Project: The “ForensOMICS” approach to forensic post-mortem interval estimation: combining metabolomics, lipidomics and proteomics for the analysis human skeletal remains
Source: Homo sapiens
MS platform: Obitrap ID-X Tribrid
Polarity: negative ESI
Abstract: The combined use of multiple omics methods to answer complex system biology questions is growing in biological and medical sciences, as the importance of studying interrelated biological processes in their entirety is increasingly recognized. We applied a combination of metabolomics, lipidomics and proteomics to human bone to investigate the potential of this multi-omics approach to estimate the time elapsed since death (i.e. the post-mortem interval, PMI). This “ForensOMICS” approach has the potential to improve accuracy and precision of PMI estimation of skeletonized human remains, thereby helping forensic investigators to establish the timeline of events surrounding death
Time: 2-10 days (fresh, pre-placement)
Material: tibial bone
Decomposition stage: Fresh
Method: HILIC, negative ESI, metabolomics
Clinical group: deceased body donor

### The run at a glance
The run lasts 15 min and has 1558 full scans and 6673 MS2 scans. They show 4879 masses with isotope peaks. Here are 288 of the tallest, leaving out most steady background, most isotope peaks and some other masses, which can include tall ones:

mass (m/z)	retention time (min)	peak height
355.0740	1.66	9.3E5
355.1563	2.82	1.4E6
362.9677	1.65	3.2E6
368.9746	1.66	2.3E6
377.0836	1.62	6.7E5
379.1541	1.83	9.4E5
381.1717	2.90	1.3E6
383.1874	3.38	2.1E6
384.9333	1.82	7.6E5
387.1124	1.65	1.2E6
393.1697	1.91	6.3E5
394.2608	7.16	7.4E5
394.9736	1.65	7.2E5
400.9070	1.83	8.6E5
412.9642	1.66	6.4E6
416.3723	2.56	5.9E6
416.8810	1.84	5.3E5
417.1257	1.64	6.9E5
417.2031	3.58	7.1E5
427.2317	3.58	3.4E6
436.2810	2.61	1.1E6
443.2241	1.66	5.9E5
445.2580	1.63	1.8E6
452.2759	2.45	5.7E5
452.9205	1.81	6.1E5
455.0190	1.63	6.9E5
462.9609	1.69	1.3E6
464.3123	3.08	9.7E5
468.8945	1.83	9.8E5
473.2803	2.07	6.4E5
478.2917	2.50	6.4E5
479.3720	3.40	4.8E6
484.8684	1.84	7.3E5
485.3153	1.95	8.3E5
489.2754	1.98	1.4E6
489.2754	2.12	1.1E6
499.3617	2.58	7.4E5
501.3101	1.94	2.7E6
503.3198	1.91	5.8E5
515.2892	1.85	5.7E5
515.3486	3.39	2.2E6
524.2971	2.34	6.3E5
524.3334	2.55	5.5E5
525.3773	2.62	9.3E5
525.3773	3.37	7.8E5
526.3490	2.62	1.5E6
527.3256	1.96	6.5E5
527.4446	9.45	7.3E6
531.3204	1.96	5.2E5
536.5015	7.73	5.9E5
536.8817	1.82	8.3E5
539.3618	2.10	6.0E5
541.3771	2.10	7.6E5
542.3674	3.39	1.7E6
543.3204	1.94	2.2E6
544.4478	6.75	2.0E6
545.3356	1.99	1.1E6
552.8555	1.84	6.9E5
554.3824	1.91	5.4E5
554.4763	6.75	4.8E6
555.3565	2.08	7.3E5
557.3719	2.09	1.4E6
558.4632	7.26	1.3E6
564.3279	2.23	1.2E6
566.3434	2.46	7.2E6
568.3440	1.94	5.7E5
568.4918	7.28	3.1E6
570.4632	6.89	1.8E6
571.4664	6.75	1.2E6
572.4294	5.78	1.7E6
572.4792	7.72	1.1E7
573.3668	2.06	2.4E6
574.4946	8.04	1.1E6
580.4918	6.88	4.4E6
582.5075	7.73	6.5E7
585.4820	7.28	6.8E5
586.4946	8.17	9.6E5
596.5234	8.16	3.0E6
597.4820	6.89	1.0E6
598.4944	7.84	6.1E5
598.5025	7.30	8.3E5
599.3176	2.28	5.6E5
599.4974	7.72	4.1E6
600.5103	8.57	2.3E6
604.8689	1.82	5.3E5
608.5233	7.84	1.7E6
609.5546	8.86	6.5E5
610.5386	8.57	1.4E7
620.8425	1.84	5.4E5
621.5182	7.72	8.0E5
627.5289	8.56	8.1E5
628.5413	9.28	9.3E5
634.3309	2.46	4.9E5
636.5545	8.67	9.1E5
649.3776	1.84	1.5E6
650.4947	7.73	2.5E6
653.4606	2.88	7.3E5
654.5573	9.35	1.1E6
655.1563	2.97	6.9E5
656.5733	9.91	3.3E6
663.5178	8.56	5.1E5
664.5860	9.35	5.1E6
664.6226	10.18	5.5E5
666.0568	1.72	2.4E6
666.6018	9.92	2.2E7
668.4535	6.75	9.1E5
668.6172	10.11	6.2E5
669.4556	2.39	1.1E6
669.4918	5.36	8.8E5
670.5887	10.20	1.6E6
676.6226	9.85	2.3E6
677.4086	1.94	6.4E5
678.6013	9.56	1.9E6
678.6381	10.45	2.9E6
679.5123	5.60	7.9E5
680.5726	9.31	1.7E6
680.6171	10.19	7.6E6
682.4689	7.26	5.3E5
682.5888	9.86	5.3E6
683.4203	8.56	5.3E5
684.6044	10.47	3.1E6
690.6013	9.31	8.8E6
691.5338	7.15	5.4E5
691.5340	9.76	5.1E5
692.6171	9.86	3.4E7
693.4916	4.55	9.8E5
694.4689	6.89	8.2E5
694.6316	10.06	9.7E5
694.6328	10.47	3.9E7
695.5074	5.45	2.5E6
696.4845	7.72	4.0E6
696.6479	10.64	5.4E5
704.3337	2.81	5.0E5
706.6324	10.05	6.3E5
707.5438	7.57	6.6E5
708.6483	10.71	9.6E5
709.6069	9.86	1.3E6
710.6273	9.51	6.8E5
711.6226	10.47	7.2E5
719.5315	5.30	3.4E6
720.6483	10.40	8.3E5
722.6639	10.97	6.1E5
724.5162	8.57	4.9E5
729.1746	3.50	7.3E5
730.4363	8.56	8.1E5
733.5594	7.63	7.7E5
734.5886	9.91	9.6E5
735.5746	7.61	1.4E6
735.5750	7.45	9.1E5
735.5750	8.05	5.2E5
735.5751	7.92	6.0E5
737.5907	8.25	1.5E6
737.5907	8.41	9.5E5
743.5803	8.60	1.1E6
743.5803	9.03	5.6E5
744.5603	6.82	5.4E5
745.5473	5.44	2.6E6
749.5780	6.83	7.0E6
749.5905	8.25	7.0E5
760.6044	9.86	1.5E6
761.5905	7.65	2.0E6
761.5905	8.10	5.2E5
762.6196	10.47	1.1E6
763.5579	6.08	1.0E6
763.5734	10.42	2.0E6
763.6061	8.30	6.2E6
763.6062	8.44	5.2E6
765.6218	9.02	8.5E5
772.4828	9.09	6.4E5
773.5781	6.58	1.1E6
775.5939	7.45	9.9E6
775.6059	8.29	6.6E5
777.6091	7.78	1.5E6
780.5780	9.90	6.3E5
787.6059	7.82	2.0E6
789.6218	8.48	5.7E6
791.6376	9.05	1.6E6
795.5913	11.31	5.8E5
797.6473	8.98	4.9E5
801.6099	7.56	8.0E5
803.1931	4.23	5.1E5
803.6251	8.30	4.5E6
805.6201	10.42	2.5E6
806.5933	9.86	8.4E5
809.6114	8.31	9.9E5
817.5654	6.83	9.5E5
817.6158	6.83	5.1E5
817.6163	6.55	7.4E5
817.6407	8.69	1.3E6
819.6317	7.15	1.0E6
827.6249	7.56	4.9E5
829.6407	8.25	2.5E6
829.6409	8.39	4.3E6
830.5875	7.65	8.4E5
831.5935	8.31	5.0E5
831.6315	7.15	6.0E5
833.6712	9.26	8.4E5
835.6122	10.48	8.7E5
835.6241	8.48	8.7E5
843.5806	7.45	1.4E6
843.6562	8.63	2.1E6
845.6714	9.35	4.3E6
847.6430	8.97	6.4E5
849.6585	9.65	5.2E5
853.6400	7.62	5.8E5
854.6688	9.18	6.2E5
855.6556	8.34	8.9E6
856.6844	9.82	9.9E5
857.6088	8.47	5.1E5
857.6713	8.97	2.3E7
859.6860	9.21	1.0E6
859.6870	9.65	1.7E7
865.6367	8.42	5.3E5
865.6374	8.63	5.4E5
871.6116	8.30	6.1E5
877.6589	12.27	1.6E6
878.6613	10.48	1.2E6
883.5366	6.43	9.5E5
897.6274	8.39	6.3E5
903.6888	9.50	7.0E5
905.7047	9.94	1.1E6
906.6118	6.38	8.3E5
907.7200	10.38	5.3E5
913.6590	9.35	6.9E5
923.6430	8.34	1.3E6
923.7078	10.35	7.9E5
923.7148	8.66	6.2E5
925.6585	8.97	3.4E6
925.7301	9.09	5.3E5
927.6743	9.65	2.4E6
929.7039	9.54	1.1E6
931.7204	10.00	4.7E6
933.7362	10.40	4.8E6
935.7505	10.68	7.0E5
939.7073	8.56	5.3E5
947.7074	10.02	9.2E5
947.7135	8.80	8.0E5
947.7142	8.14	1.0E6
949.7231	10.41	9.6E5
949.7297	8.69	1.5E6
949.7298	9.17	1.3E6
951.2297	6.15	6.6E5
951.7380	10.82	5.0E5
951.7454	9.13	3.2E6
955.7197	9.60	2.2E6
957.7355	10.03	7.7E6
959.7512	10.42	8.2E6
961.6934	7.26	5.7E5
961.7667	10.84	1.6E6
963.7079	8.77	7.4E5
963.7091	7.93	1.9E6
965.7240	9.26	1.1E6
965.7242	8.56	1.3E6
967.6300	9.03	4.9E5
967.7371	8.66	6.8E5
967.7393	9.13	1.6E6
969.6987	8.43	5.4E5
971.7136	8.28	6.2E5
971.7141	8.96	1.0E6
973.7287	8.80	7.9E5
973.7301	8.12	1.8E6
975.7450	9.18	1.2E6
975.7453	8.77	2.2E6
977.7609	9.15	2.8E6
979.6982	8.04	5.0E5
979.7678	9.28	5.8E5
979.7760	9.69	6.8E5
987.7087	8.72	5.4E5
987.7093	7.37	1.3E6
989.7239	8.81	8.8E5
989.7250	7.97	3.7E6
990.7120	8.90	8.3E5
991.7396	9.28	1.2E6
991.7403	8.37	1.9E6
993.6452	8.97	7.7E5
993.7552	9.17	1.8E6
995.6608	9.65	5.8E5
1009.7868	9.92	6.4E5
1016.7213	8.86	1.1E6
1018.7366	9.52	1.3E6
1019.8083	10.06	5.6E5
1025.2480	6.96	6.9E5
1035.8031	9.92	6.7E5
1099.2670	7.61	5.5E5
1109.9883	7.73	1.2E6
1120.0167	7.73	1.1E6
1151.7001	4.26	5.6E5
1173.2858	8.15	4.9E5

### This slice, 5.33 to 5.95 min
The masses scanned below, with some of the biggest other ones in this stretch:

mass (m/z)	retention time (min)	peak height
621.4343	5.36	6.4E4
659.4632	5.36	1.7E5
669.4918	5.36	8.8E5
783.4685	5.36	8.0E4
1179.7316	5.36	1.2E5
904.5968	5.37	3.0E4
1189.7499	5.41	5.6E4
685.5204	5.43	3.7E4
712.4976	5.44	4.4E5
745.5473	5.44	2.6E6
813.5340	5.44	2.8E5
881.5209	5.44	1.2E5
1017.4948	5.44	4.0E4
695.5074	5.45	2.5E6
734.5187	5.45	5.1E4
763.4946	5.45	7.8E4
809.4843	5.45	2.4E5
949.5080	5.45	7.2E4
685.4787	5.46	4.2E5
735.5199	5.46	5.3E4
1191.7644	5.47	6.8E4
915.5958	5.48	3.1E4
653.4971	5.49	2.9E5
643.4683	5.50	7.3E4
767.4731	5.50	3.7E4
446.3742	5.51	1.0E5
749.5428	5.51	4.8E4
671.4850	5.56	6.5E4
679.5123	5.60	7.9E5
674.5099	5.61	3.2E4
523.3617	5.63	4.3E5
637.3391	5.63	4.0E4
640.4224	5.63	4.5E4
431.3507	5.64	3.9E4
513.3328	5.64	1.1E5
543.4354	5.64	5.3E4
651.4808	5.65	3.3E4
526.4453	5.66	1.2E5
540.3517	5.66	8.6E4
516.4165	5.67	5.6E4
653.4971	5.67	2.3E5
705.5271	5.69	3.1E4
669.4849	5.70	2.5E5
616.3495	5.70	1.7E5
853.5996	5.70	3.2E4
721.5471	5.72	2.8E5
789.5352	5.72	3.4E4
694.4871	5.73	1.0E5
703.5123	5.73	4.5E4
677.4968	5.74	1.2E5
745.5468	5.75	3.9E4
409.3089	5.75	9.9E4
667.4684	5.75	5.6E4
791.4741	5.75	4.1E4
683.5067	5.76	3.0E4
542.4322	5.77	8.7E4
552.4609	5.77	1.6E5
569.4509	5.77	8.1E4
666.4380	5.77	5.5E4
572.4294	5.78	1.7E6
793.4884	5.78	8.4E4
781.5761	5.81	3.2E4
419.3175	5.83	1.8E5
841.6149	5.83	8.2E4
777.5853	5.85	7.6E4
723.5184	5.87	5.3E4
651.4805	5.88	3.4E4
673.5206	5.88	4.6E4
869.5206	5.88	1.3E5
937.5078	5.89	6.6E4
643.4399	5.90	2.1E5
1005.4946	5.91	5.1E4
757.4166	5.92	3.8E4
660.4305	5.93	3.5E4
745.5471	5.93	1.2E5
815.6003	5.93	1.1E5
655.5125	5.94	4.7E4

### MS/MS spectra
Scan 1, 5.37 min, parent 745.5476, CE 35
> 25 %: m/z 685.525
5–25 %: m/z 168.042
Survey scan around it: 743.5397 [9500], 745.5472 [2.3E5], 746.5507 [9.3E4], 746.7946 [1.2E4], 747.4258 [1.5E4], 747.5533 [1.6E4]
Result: [M+HCOO]- of SM 34:2;O2, C39H77N2O6P (rule-based lipid annotation). Only the total of carbons and double bonds is known.
Peak formulas, by exact mass:
- 168.042 C4H11NO4P-
- 685.525 C38H74N2O6P-

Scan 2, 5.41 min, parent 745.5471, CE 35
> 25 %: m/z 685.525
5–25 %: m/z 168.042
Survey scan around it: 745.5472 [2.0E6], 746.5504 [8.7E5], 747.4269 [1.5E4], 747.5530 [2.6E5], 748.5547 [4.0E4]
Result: [M+HCOO]- of SM 34:2;O2, C39H77N2O6P.
Peak formulas, by exact mass:
- 168.042 C4H11NO4P-
- 685.525 C38H74N2O6P-

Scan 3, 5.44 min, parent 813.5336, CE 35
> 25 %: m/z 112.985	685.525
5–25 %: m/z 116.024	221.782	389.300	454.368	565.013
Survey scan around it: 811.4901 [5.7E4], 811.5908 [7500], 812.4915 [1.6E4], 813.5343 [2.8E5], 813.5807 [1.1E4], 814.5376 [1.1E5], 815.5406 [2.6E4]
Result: Appears at about the same time as scan 1, and together they fit one molecule, C39H77N2O6P, as [M+HCOO]- there and [M+HCOO+HCOONa]- here. So this ion is probably C41H79N2NaO10P-.
Peak formulas, by exact mass:
- 112.985 C2H2NaO4-

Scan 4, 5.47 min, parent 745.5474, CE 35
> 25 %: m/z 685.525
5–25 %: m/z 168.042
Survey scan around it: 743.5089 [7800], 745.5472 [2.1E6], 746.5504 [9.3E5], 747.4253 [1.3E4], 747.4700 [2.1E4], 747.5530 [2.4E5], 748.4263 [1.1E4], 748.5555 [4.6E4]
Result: [M+HCOO]- of SM 34:2;O2, C39H77N2O6P.
Peak formulas, by exact mass:
- 168.042 C4H11NO4P-
- 685.525 C38H74N2O6P-

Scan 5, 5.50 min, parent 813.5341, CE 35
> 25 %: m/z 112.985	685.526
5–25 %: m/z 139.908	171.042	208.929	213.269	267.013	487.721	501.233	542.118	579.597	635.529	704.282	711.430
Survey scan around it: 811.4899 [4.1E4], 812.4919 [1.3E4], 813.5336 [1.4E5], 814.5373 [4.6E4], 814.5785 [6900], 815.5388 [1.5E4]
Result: Elutes with scan 1, and the two masses fit one molecule, C39H77N2O6P, as [M+HCOO]- there and [M+HCOO+HCOONa]- here. The ion is then C41H79N2NaO10P-.
Peak formulas, by exact mass:
- 112.985 C2H2NaO4-
- 501.233 C21H39N2NaO8P-
- 711.430 C35H65N2NaO9P-

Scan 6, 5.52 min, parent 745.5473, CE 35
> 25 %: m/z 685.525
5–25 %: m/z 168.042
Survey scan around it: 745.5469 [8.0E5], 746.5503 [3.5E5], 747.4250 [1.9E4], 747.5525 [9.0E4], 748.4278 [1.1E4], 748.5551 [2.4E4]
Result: [M+HCOO]- of SM 34:2;O2, C39H77N2O6P.
Peak formulas, by exact mass:
- 168.042 C4H11NO4P-
- 685.525 C38H74N2O6P-

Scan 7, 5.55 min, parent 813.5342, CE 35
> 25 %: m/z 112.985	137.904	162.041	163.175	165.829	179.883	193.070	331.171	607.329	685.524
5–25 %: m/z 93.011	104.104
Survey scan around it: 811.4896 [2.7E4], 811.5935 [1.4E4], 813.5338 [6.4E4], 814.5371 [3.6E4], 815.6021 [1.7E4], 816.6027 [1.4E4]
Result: Elutes with scan 1, and the two masses fit one molecule, C39H77N2O6P, as [M+HCOO]- there and [M+HCOO+HCOONa]- here. So this ion is probably C41H79N2NaO10P-.
Peak formulas, by exact mass:
- 112.985 C2H2NaO4-
- 162.041 C5H8NO5-

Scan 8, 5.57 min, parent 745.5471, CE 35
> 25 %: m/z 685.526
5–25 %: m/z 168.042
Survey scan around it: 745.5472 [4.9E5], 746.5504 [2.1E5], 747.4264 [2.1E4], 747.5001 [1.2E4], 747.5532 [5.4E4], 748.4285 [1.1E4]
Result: [M+HCOO]- of SM 34:2;O2, C39H77N2O6P.
Peak formulas, by exact mass:
- 168.042 C4H11NO4P-
- 685.526 C38H74N2O6P-

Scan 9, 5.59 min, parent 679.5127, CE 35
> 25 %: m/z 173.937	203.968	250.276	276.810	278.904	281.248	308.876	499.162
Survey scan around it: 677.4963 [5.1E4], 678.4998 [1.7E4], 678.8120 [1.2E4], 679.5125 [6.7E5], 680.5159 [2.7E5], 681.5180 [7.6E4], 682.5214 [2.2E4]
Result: Tentative composition C40H71O8-. This scan alone may not settle the call. Some main peaks are unassigned, so the spectrum may be mixed.

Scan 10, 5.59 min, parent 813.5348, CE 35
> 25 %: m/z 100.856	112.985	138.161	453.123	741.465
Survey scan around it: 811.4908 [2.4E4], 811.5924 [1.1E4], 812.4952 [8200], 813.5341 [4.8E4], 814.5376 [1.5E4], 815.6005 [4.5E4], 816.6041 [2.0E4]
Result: This mass peaks at the same time as that of scan 1, and together they fit one molecule, C39H77N2O6P, as [M+HCOO]- there and [M+HCOO+HCOONa]- here. The ion is then C41H79N2NaO10P-.
Peak formulas, by exact mass:
- 112.985 C2H2NaO4-
- 741.465 C38H71NaO10P-

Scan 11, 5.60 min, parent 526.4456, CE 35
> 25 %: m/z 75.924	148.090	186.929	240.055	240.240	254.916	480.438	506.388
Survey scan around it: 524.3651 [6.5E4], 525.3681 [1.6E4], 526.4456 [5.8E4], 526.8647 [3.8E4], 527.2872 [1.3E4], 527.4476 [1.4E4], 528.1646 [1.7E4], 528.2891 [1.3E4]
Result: Tentative composition C31H60NO5-. Some main peaks are unassigned, so the spectrum may be mixed.

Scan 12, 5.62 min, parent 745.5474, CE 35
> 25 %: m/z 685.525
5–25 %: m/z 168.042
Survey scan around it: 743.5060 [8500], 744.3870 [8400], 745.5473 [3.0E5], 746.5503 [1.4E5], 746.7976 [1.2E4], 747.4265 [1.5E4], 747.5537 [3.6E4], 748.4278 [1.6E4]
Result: Lipid: SM 34:2;O2 (C39H77N2O6P, [M+HCOO]-).
Peak formulas, by exact mass:
- 168.042 C4H11NO4P-
- 685.525 C38H74N2O6P-

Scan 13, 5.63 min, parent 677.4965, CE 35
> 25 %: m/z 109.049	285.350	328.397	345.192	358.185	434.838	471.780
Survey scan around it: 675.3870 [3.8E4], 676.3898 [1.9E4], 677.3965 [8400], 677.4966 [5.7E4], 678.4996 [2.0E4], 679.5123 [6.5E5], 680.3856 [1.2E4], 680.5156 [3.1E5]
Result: Tentative composition C40H69O8-. This scan alone may not settle the call. Some main peaks are unassigned, so the spectrum may be mixed.

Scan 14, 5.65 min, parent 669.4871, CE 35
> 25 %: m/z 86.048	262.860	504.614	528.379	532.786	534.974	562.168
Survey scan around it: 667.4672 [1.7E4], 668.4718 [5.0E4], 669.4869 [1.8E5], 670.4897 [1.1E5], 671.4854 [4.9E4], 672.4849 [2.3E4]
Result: Tentative composition C38H69O9-. This ion alone may not settle the call. Some main peaks are unassigned, so the spectrum may be mixed.

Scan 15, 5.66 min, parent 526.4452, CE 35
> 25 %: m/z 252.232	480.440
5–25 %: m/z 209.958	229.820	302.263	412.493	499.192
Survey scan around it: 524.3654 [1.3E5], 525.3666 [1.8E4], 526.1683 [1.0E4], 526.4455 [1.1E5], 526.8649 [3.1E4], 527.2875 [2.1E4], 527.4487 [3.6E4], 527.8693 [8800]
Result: Tentative composition C31H60NO5-.
Peak formulas, by exact mass:
- 252.232 C16H30NO-
- 480.440 C30H58NO3-

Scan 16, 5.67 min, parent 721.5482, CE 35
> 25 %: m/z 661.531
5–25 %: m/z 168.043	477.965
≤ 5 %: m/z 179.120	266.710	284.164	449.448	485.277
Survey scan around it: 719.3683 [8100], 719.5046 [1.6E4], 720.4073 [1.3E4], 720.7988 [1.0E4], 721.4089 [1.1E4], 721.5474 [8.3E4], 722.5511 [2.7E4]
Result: SM 32:0;O2, C37H77N2O6P, [M+HCOO]-; sphingomyelin by its class-specific fragments.

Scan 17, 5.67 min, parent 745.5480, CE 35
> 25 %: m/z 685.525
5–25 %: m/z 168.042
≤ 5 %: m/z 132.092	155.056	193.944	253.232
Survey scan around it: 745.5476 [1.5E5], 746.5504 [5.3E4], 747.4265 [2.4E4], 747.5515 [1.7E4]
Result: Lipid: SM 34:2;O2 (C39H77N2O6P, [M+HCOO]-).
Peak formulas, by exact mass:
- 168.042 C4H11NO4P-
- 685.525 C38H74N2O6P-

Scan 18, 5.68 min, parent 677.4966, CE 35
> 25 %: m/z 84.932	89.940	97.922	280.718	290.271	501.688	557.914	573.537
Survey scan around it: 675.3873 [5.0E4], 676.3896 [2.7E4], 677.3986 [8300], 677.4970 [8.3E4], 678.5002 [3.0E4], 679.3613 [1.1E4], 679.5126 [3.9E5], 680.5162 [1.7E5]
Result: Tentative composition C40H69O8-. This scan alone may not settle the call. Some main peaks are unassigned, so the spectrum may be mixed.

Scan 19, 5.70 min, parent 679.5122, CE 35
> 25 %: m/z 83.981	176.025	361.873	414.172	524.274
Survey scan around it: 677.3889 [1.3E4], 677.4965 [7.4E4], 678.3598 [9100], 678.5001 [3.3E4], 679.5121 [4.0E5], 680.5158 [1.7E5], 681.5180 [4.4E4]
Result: Tentative composition C40H71O8-. This scan alone may not settle the call. Some main peaks are unassigned, so the spectrum may be mixed.

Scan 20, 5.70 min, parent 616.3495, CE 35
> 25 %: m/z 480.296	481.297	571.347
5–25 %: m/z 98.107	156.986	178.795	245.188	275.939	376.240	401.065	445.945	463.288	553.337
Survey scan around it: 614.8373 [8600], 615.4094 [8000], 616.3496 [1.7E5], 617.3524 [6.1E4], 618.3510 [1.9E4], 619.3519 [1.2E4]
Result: Tentative formulas, best first: C34H50NO9- 0.33; C27H55NO12P- 0.14; C31H54NO9S- 0.08.

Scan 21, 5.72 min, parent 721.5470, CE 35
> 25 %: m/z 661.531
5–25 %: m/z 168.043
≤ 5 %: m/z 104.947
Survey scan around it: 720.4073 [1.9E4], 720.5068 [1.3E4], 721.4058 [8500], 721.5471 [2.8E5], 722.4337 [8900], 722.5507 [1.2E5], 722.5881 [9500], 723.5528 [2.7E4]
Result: [M+HCOO]- of SM 32:0;O2, C37H77N2O6P (rule-based lipid annotation).

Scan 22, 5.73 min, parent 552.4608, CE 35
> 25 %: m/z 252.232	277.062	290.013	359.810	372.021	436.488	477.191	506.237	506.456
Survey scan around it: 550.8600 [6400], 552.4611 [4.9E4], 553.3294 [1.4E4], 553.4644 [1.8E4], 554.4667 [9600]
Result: Tentative composition C33H62NO5-. Some main peaks are unassigned, so the spectrum may be mixed.

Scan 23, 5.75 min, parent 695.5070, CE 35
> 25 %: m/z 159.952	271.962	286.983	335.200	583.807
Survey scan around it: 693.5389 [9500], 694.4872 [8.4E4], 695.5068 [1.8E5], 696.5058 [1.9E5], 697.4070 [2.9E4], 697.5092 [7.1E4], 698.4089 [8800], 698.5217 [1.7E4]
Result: Likely inorganic or metal-containing ion.

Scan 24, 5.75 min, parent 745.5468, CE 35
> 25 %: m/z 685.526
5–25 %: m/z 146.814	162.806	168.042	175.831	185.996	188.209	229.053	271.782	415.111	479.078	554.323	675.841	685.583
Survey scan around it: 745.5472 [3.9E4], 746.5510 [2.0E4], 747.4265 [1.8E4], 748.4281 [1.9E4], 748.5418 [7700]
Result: Lipid: SM 34:2;O2 (C39H77N2O6P, [M+HCOO]-).
Peak formulas, by exact mass:
- 168.042 C4H11NO4P-
- 185.996 C6H5NO4P-
- 685.526 C38H74N2O6P-

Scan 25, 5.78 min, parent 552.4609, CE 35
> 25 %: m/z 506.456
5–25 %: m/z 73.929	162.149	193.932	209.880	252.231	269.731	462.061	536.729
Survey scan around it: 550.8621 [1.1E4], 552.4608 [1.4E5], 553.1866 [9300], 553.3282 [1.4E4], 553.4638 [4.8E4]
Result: Tentative composition C33H62NO5-.
Peak formulas, by exact mass:
- 162.149 C8H20NO2-
- 252.231 C16H30NO-
- 506.456 C32H60NO3-

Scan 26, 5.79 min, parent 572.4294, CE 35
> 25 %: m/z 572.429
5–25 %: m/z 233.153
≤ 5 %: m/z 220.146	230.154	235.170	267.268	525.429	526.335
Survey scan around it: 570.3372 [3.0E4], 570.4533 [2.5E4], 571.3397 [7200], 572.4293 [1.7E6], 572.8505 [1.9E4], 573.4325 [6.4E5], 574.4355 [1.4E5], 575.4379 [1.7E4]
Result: Tentative composition C35H58NO5-.
Peak formulas, by exact mass:
- 230.154 C15H20NO-
- 233.153 C15H21O2-
- 235.170 C15H23O2-
- 267.268 C18H35O-
- 572.429 C35H58NO5- (precursor)

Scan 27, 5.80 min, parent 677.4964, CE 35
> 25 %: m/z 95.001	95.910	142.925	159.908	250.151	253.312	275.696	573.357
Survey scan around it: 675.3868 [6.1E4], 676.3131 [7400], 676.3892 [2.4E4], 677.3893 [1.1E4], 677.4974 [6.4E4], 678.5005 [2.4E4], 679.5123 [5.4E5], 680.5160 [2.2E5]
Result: Tentative composition C40H69O8-. This scan alone may not settle the call. Some main peaks are unassigned, so the spectrum may be mixed.

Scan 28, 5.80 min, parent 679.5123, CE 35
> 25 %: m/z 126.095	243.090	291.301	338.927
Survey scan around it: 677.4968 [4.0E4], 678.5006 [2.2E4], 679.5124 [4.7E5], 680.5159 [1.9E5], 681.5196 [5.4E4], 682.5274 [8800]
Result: Tentative composition C40H71O8-. This scan alone may not settle the call. Some main peaks are unassigned, so the spectrum may be mixed.

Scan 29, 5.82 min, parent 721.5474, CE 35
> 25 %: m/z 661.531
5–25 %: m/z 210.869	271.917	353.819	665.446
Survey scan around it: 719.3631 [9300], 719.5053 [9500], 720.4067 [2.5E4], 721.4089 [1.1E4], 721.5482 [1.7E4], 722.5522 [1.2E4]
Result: Tentative composition C38H78N2O8P-. This scan alone may not settle the call.

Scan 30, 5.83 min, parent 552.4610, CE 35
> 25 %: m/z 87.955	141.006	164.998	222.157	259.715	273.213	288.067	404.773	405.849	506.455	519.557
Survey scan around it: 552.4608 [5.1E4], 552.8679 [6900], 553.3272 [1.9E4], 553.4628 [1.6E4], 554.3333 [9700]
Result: Tentative composition C33H62NO5-. Some main peaks are unassigned, so the spectrum may be mixed.

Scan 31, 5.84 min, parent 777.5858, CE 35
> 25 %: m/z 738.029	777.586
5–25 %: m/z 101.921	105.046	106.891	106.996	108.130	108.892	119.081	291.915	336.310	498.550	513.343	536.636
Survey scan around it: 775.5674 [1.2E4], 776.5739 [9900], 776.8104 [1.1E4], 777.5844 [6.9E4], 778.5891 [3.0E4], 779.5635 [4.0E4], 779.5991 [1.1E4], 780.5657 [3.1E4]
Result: The ion is C46H81O9-. This scan alone may not settle the call. Some main peaks are unassigned, so the spectrum may be mixed.

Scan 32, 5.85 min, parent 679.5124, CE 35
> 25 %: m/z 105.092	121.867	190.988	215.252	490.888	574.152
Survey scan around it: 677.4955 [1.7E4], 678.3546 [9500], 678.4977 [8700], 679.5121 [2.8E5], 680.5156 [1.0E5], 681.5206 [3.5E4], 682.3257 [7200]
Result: Tentative composition C40H71O8-. This scan alone may not settle the call. Some main peaks are unassigned, so the spectrum may be mixed.

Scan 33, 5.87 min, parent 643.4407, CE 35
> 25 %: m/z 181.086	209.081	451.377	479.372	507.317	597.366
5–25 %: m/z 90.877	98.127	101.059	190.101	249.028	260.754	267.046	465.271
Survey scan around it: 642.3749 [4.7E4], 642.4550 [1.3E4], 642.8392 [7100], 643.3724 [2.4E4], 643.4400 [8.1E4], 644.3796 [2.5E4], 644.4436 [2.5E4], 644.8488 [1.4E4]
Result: Tentative composition C35H63O10-.
Peak formulas, by exact mass:
- 101.059 C5H9O2-
- 181.086 C10H13O3-
- 209.081 C11H13O4-
- 451.377 C28H51O4-
- 465.271 C22H41O10-
- 479.372 C29H51O5-
- 507.317 C25H47O10-

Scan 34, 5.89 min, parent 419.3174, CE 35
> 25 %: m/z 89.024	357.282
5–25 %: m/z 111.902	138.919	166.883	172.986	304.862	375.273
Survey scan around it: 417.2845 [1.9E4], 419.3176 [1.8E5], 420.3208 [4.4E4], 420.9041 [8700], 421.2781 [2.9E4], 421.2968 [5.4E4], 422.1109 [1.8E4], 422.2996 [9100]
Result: Tentative formulas, best first: C26H43O4- 0.64. Top candidate: [M-H]- of C26H44O4. If C26H43O4-: peaks explained: 357.282 C24H37O2-, 89.024 C3H5O3-.

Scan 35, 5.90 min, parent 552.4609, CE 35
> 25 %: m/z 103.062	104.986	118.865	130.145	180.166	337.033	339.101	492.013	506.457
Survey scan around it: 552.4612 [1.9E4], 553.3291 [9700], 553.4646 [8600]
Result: Tentative composition C33H62NO5-. This scan alone may not settle the call. Some main peaks are unassigned, so the spectrum may be mixed.

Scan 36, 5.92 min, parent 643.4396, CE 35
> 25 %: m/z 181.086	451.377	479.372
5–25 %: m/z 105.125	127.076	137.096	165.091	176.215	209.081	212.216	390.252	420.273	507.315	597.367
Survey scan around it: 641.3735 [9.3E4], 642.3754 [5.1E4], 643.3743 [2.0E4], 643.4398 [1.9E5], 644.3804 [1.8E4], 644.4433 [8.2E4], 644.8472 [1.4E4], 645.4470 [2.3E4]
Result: Tentative composition C35H63O10-.
Peak formulas, by exact mass:
- 127.076 C7H11O2-
- 137.096 C9H13O-
- 165.091 C10H13O2-
- 181.086 C10H13O3-
- 209.081 C11H13O4-
- 451.377 C28H51O4-
- 479.372 C29H51O5-
- 507.315 C25H47O10-

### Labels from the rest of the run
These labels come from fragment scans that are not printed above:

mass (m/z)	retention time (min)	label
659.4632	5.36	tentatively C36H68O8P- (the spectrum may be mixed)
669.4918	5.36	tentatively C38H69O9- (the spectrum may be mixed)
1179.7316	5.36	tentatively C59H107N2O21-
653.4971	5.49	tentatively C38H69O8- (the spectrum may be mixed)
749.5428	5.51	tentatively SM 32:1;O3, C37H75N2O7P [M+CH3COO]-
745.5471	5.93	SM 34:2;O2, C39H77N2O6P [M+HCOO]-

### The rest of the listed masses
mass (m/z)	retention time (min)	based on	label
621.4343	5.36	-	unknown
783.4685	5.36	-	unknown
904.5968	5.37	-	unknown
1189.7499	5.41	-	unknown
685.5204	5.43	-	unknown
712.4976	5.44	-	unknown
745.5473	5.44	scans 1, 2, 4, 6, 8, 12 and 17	SM 34:2;O2, C39H77N2O6P [M+HCOO]-
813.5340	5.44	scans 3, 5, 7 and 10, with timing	probably [M+HCOO+HCOONa]- of the molecule that gives 745.5473 (SM 34:2;O2)
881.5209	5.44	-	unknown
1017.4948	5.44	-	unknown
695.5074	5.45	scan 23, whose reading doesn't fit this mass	unknown
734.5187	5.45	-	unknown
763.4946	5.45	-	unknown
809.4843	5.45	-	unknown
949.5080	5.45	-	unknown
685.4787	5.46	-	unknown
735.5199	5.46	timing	probably [M+Cl]- of the molecule that gives 745.5473 (SM 34:2;O2)
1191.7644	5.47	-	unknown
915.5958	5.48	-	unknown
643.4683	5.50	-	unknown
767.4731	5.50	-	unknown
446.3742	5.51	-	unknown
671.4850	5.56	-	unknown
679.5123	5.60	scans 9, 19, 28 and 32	tentatively C40H71O8- (the spectrum may be mixed)
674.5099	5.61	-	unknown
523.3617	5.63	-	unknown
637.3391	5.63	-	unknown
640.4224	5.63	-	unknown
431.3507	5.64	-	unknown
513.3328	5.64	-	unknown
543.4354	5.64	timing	probably [M+NO3]- of the molecule that gives 526.4453 (tentatively C30H59NO3)
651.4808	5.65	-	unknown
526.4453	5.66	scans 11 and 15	tentatively C31H60NO5- (the spectrum may be mixed), which with 516.4165 and 543.4354 fits [M+HCOO]- of C30H59NO3
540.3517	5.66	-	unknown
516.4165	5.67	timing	probably [M+Cl]- of the molecule that gives 526.4453 (tentatively C30H59NO3)
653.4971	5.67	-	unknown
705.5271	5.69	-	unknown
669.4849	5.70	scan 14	tentatively C38H69O9- (the spectrum may be mixed)
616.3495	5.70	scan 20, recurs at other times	unknown (perhaps background, or a peak's tail)
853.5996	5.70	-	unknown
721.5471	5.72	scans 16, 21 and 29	SM 32:0;O2, C37H77N2O6P [M+HCOO]-
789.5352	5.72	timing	probably [M+HCOO+HCOONa]- of the molecule that gives 721.5471 (SM 32:0;O2)
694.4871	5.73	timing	probably [M+NO3]- of the molecule that gives 677.4968 (tentatively C39H68O6)
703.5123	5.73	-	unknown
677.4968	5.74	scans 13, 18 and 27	tentatively C40H69O8- (the spectrum may be mixed), which with 667.4684 and 694.4871 fits [M+HCOO]- of C39H68O6
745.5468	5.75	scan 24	SM 34:2;O2, C39H77N2O6P [M+HCOO]-
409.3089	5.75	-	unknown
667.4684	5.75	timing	probably [M+Cl]- of the molecule that gives 677.4968 (tentatively C39H68O6)
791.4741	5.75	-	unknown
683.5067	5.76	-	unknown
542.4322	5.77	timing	probably [M+Cl]- of the molecule that gives 552.4609 (tentatively C32H61NO3)
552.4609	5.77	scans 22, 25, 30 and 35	tentatively C33H62NO5- (the spectrum may be mixed), which with 542.4322 and 569.4509 fits [M+HCOO]- of C32H61NO3
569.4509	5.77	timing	probably [M+NO3]- of the molecule that gives 552.4609 (tentatively C32H61NO3)
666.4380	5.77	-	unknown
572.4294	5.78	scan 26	tentatively C35H58NO5-
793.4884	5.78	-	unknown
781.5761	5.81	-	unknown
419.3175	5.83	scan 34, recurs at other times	unknown (perhaps background, or a peak's tail)
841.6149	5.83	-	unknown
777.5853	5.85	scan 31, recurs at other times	probably C46H81O9- (the spectrum may be mixed) (perhaps background, or a peak's tail)
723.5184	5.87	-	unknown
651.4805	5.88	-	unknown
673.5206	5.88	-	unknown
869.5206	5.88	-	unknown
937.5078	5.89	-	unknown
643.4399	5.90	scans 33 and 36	tentatively C35H63O10-
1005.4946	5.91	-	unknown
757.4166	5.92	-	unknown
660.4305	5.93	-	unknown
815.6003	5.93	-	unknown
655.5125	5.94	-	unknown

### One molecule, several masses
- At 5.44 min, 3 masses probably come from one molecule, SM 34:2;O2 (C39H77N2O6P): 745.5473 [M+HCOO]-, 735.5199 [M+Cl]- and 813.5340 [M+HCOO+HCOONa]-.
- At 5.66 min, 3 masses probably come from one molecule, C30H59NO3: 526.4453 [M+HCOO]-, 516.4165 [M+Cl]- and 543.4354 [M+NO3]-.
- At 5.72 min, 2 masses probably come from one molecule, SM 32:0;O2 (C37H77N2O6P): 721.5471 [M+HCOO]- and 789.5352 [M+HCOO+HCOONa]-.
- At 5.74 min, 3 masses probably come from one molecule, C39H68O6: 677.4968 [M+HCOO]-, 667.4684 [M+Cl]- and 694.4871 [M+NO3]-.
- At 5.77 min, 3 masses probably come from one molecule, C32H61NO3: 552.4609 [M+HCOO]-, 542.4322 [M+Cl]- and 569.4509 [M+NO3]-.